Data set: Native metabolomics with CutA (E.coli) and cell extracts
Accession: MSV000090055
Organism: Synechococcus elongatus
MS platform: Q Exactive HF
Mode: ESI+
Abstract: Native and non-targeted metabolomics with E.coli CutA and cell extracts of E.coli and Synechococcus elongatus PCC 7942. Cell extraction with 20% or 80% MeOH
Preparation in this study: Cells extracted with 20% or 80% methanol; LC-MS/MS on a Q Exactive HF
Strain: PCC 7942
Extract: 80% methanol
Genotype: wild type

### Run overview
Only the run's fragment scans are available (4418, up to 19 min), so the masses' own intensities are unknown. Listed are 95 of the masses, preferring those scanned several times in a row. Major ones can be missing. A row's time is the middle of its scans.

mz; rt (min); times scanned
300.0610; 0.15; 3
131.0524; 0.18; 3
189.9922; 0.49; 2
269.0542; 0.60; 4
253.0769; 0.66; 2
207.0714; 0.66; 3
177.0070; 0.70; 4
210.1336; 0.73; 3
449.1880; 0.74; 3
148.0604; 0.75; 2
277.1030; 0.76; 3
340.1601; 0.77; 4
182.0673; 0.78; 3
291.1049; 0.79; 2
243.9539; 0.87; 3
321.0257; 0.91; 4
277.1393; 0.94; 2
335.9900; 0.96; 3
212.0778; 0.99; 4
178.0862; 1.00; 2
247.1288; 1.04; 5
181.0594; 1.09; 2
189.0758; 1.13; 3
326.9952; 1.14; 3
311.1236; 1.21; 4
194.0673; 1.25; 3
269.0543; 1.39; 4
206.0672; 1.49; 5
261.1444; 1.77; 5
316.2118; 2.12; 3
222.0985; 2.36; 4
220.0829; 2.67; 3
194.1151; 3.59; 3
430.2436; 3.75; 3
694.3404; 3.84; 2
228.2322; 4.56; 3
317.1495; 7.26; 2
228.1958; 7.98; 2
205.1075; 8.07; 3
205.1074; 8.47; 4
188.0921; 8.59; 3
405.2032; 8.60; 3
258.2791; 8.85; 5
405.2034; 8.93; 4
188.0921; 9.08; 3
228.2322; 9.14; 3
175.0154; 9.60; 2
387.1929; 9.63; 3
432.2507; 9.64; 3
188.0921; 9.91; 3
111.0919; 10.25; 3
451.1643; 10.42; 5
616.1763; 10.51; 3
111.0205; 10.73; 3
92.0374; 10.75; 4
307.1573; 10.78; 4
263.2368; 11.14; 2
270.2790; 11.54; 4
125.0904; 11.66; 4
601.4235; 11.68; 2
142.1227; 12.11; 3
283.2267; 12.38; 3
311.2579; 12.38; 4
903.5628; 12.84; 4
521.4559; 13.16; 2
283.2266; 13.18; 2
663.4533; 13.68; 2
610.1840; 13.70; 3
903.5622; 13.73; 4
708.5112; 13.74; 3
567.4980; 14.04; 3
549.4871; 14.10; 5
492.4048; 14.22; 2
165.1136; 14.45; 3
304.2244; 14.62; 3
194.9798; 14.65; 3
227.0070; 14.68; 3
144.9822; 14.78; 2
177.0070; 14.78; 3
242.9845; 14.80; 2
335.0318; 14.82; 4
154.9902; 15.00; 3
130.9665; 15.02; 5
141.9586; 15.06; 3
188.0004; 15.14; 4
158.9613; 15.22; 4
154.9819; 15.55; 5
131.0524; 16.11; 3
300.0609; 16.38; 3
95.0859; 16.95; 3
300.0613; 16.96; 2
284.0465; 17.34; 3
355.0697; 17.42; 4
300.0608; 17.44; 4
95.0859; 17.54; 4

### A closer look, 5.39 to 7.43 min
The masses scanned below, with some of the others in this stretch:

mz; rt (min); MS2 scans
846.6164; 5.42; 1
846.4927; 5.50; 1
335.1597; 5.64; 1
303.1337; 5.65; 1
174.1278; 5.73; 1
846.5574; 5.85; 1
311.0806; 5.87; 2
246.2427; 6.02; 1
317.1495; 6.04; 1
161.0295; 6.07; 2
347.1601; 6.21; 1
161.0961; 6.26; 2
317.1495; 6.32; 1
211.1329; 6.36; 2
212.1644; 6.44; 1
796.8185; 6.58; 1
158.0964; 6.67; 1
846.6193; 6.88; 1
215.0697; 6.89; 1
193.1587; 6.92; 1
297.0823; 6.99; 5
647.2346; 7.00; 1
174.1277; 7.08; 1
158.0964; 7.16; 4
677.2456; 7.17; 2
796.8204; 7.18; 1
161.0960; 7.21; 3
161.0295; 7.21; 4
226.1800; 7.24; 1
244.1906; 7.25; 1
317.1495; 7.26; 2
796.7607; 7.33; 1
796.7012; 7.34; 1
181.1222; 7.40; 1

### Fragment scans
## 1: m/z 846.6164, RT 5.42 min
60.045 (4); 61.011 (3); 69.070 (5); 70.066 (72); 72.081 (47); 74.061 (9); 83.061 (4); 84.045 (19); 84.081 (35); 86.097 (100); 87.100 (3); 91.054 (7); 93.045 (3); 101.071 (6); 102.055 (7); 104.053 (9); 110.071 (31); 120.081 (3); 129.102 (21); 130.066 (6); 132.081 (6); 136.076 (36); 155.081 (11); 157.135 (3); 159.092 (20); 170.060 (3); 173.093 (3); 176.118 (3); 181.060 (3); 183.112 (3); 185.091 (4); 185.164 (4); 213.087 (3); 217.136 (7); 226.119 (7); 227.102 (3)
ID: Small ions: 159.092 C10H11N2+, 136.076 C8H10NO+, 132.081 C9H10N+, 130.066 C9H8N+, 129.102 C6H13N2O+, 110.071 C5H8N3+, 102.055 C4H8NO2+, 101.071 C4H9N2O+, 91.054 C7H7+, 86.097 C5H12N+, 84.081 C5H10N+, 84.045 C4H6NO+, 74.061 C3H8NO+, 72.081 C4H10N+, 70.066 C4H8N+. Possible markers: 159.092 (tryptophan immonium), 136.076 (tyrosine immonium), 110.071 (histidine immonium).

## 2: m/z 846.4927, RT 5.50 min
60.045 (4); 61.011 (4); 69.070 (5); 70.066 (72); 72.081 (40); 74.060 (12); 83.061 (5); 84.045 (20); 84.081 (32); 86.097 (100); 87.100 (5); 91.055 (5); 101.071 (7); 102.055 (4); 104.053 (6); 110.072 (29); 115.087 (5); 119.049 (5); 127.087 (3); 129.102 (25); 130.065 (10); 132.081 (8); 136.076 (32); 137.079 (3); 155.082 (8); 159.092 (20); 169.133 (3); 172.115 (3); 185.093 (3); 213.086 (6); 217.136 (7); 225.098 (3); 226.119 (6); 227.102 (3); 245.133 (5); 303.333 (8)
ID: Small ions: 159.092 C10H11N2+, 155.082 C7H11N2O2+, 136.076 C8H10NO+, 132.081 C9H10N+, 130.065 C9H8N+, 129.102 C6H13N2O+, 119.049 C8H7O+, 115.087 C5H11N2O+, 110.072 C5H8N3+, 101.071 C4H9N2O+, 86.097 C5H12N+, 84.081 C5H10N+, 84.045 C4H6NO+, 83.061 C4H7N2+, 74.060 C3H8NO+, 72.081 C4H10N+, 70.066 C4H8N+, 69.070 C5H9+. Possible markers: 159.092 (tryptophan immonium), 136.076 (tyrosine immonium), 110.072 (histidine immonium).

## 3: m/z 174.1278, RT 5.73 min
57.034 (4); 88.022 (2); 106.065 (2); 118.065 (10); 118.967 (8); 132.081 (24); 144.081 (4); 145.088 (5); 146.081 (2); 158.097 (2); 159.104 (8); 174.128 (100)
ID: Likely 2,2,4-Trimethyl-1,2-dihydroquinoline, CC1=CC(C)(C)Nc2ccccc21 or a close isomer (C12H15N, [M+H]+). Confidence 0.84. Likely class: Quinolines and derivatives.
Chance of each structure for C12H15N [M+H]+:
  43% 2,2,4-Trimethyl-1,2-dihydroquinoline, CC1=CC(C)(C)Nc2ccccc21
  57% other
Fragment ions:
  106.065 = C7H8N+
  118.065 = C8H8N+
  132.081 = C9H10N+
  144.081 = C10H10N+
  145.088 = C10H11N+•
  158.097 = C11H12N+
  159.104 = C11H13N+•
  174.128 = C12H16N+ (precursor)

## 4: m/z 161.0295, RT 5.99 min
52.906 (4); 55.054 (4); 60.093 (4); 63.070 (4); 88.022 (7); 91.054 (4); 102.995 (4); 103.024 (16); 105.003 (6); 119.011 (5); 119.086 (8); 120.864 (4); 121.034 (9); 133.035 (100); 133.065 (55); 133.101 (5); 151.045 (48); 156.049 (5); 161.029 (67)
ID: Neutral losses: CO to 133.035.

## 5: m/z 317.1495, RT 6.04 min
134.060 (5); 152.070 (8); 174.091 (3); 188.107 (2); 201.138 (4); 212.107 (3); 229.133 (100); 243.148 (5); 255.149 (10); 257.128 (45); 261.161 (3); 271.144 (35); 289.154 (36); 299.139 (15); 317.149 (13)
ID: Likely formula C17H20N2O4 ([M+H]+, ion C17H21N2O4+). Confidence 0.86. Likely class: Tetrapyrroles and derivatives.
Chance of each structure for C17H20N2O4 [M+H]+:
  11% CCC1=C(C)C(=O)NC1=Cc1[nH]c(C=O)c(CCC(=O)O)c1C (in silico)
  5% CCC1=C(C)C(=Cc2[nH]c(C=O)c(CCC(=O)O)c2C)NC1=O (in silico)
  84% other
Fragment ions:
  134.060 = C8H8NO+
  152.070 = C8H10NO2+
  229.133 = C14H17N2O+
  255.149 = C16H19N2O+
  257.128 = C15H17N2O2+
  317.149 = C17H21N2O4+ (precursor)

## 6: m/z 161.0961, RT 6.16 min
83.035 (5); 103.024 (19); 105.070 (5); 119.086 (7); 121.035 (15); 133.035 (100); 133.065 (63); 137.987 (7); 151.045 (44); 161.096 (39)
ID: Ion formula C11H13O+; adduct and structure open.

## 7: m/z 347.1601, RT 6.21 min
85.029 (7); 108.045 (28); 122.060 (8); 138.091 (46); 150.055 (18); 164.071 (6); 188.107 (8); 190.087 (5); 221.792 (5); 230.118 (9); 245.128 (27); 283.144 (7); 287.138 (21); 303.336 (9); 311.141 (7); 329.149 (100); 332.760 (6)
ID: Likely formula C18H22N2O5 ([M+H]+, ion C18H23N2O5+).

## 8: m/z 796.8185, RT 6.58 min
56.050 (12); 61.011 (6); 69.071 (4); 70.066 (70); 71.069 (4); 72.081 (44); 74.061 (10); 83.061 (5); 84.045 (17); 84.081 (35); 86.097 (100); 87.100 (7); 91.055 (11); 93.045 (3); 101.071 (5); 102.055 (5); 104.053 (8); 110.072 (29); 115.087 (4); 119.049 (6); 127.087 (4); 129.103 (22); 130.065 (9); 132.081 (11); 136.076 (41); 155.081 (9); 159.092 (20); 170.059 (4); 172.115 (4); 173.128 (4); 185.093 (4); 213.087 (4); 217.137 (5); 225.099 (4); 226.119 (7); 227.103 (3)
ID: Small ions: 159.092 C10H11N2+, 155.081 C7H11N2O2+, 136.076 C8H10NO+, 132.081 C9H10N+, 130.065 C9H8N+, 129.103 C6H13N2O+, 110.072 C5H8N3+, 101.071 C4H9N2O+, 91.055 C7H7+, 86.097 C5H12N+, 84.081 C5H10N+, 84.045 C4H6NO+, 74.061 C3H8NO+, 72.081 C4H10N+, 70.066 C4H8N+. Possible markers: 159.092 (tryptophan immonium), 136.076 (tyrosine immonium), 110.072 (histidine immonium).

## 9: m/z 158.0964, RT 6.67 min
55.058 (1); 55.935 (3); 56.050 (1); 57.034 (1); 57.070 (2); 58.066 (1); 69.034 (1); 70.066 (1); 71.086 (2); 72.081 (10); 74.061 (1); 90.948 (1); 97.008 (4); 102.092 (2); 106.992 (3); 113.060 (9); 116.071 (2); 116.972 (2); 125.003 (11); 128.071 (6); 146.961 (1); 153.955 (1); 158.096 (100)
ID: Small ions: 57.070 C4H9+, 56.050 C3H6N+.

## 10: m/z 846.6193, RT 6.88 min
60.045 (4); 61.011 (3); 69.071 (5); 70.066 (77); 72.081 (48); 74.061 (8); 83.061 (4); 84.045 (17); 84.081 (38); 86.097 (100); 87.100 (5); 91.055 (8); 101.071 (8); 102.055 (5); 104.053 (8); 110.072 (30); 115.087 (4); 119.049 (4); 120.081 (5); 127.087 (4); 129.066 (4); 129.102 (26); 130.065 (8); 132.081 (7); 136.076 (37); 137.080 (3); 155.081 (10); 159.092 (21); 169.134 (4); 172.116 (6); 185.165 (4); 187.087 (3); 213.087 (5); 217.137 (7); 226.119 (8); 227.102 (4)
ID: Small ions: 159.092 C10H11N2+, 136.076 C8H10NO+, 132.081 C9H10N+, 130.065 C9H8N+, 129.102 C6H13N2O+, 120.081 C8H10N+, 110.072 C5H8N3+, 102.055 C4H8NO2+, 101.071 C4H9N2O+, 91.055 C7H7+, 86.097 C5H12N+, 84.081 C5H10N+, 84.045 C4H6NO+, 74.061 C3H8NO+, 72.081 C4H10N+, 70.066 C4H8N+. Possible markers: 159.092 (tryptophan immonium), 136.076 (tyrosine immonium), 110.072 (histidine immonium).

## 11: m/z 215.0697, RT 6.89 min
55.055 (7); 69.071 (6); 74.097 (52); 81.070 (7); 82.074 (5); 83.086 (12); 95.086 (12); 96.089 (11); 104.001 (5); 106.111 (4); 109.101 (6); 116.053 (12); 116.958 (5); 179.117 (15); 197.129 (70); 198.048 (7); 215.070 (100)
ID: Small ions: 95.086 C7H11+, 81.070 C6H9+, 74.097 C4H12N+, 55.055 C4H7+.

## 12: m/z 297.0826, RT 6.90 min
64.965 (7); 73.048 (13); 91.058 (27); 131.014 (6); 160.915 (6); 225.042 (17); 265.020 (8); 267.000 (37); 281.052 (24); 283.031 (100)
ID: Likely iron adduct ion: FeC10H25O4S+. Confidence 0.68.

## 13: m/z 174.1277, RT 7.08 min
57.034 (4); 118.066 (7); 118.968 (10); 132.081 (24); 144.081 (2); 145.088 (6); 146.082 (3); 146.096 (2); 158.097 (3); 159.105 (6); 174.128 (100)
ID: Likely 2,2,4-Trimethyl-1,2-dihydroquinoline, CC1=CC(C)(C)Nc2ccccc21 or a close isomer (C12H15N, [M+H]+). Confidence 0.72.
Chance of each structure for C12H15N [M+H]+:
  40% 2,2,4-Trimethyl-1,2-dihydroquinoline, CC1=CC(C)(C)Nc2ccccc21
  60% other
Fragment ions:
  118.066 = C8H8N+
  132.081 = C9H10N+
  144.081 = C10H10N+
  145.088 = C10H11N+•
  146.096 = C10H12N+
  158.097 = C11H12N+
  159.105 = C11H13N+•
  174.128 = C12H16N+ (precursor)

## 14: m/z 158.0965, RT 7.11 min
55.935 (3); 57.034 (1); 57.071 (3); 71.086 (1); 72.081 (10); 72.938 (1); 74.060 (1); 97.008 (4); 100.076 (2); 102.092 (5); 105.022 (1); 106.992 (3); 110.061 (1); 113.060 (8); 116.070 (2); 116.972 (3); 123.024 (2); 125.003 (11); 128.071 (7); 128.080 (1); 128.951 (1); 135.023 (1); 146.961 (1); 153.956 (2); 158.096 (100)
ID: Unassigned.

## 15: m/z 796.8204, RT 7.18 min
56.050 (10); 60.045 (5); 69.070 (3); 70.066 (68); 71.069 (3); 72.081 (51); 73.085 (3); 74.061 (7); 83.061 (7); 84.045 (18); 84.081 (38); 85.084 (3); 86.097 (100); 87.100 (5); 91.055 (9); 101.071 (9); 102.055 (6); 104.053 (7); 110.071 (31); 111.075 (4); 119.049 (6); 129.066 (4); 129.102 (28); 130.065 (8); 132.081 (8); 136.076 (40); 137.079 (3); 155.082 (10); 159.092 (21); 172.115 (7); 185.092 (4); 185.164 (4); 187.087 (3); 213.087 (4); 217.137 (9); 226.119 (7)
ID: Small ions: 159.092 C10H11N2+, 155.082 C7H11N2O2+, 136.076 C8H10NO+, 132.081 C9H10N+, 130.065 C9H8N+, 129.102 C6H13N2O+, 110.071 C5H8N3+, 102.055 C4H8NO2+, 101.071 C4H9N2O+, 91.055 C7H7+, 86.097 C5H12N+, 84.081 C5H10N+, 84.045 C4H6NO+, 83.061 C4H7N2+, 72.081 C4H10N+, 70.066 C4H8N+. Possible markers: 159.092 (tryptophan immonium), 136.076 (tyrosine immonium), 110.071 (histidine immonium).

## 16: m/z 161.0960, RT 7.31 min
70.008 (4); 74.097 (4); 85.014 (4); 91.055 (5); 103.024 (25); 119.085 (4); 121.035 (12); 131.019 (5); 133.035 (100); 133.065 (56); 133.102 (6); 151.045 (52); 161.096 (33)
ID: Ion formula C11H13O+; adduct and structure open. Some main peaks are unassigned, so the spectrum may be mixed.

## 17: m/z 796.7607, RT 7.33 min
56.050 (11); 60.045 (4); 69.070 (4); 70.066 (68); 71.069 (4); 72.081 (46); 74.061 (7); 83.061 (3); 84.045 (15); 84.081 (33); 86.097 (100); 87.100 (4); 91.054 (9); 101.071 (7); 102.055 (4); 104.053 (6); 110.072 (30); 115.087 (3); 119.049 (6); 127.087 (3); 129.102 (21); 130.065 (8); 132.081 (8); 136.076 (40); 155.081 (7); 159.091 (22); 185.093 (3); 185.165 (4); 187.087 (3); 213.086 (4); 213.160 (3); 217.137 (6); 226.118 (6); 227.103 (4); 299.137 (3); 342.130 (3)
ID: Small ions: 136.076 C8H10NO+, 129.102 C6H13N2O+, 110.072 C5H8N3+, 101.071 C4H9N2O+, 91.054 C7H7+, 86.097 C5H12N+, 84.081 C5H10N+, 74.061 C3H8NO+, 72.081 C4H10N+, 70.066 C4H8N+. Possible markers: 136.076 (tyrosine immonium), 110.072 (histidine immonium), 86.097 (leucine or isoleucine immonium).

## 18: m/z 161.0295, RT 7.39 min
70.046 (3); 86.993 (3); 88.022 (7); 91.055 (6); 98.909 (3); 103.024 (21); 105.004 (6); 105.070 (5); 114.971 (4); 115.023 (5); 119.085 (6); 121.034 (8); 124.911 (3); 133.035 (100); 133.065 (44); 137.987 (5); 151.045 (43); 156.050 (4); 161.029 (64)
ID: Neutral losses: CO to 133.035.

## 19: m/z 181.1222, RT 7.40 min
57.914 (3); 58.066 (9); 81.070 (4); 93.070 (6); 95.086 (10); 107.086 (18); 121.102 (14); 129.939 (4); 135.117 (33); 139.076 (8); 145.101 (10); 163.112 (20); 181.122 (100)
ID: [M+H]+ of C11H16O2; best candidate, uncertain: Dihydroactinidiolide, CC1(C)CCCC2(C)OC(=O)C=C12. Confidence 0.58. Likely class: Benzofurans.
Chance of each structure for C11H16O2 [M+H]+:
  58% Dihydroactinidiolide, CC1(C)CCCC2(C)OC(=O)C=C12
  42% other
Fragment ions:
  81.070 = C6H9+
  93.070 = C7H9+
  95.086 = C7H11+
  107.086 = C8H11+
  121.102 = C9H13+
  135.117 = C10H15+
  139.076 = C8H11O2+
  145.101 = C11H13+
  163.112 = C11H15O+
  181.122 = C11H17O2+ (precursor)

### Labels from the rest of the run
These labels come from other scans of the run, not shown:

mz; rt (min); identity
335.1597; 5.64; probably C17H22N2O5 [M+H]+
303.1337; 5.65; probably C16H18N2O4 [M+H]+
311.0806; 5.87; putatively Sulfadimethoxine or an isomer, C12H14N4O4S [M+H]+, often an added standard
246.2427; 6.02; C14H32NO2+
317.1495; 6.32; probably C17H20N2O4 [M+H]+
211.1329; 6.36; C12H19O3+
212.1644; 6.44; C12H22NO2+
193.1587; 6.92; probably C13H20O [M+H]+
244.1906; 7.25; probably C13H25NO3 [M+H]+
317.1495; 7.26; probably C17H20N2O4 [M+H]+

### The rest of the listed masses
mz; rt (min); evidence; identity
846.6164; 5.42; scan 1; no label
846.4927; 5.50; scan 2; no label
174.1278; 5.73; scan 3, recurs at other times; likely 2,2,4-Trimethyl-1,2-dihydroquinoline or an isomer, C12H15N [M+H]+, usually a lab contaminant (perhaps background, or a peak's tail)
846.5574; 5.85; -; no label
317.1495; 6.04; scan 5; probably C17H20N2O4 [M+H]+
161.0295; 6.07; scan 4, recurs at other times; no label (perhaps background, or a peak's tail)
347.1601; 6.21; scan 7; probably C18H22N2O5 [M+H]+
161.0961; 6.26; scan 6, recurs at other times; probably C11H13O+ (perhaps background, or a peak's tail)
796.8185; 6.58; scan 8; no label
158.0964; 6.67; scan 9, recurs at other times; no label (perhaps background, or a peak's tail)
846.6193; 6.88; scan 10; no label
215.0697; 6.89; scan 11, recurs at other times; no label (perhaps background, or a peak's tail)
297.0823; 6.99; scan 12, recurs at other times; probably an iron adduct ion (perhaps background, or a peak's tail)
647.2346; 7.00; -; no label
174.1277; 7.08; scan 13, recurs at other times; likely 2,2,4-Trimethyl-1,2-dihydroquinoline or an isomer, C12H15N [M+H]+, usually a lab contaminant (perhaps background, or a peak's tail)
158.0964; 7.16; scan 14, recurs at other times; no label (perhaps background, or a peak's tail)
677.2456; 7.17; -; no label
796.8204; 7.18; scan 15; no label
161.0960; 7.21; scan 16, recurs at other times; probably C11H13O+ (the spectrum may be mixed) (perhaps background, or a peak's tail)
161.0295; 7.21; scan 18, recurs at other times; no label (perhaps background, or a peak's tail)
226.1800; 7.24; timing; probably [M+H-H2O]+ of the molecule that gives 244.1906 (C13H25NO3)
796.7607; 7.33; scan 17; no label
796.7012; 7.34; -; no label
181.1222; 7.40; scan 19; tentatively Dihydroactinidiolide, C11H16O2 [M+H]+

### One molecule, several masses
- At 7.25 min, 2 masses probably come from one molecule, C13H25NO3: 244.1906 [M+H]+ and 226.1800 [M+H-H2O]+.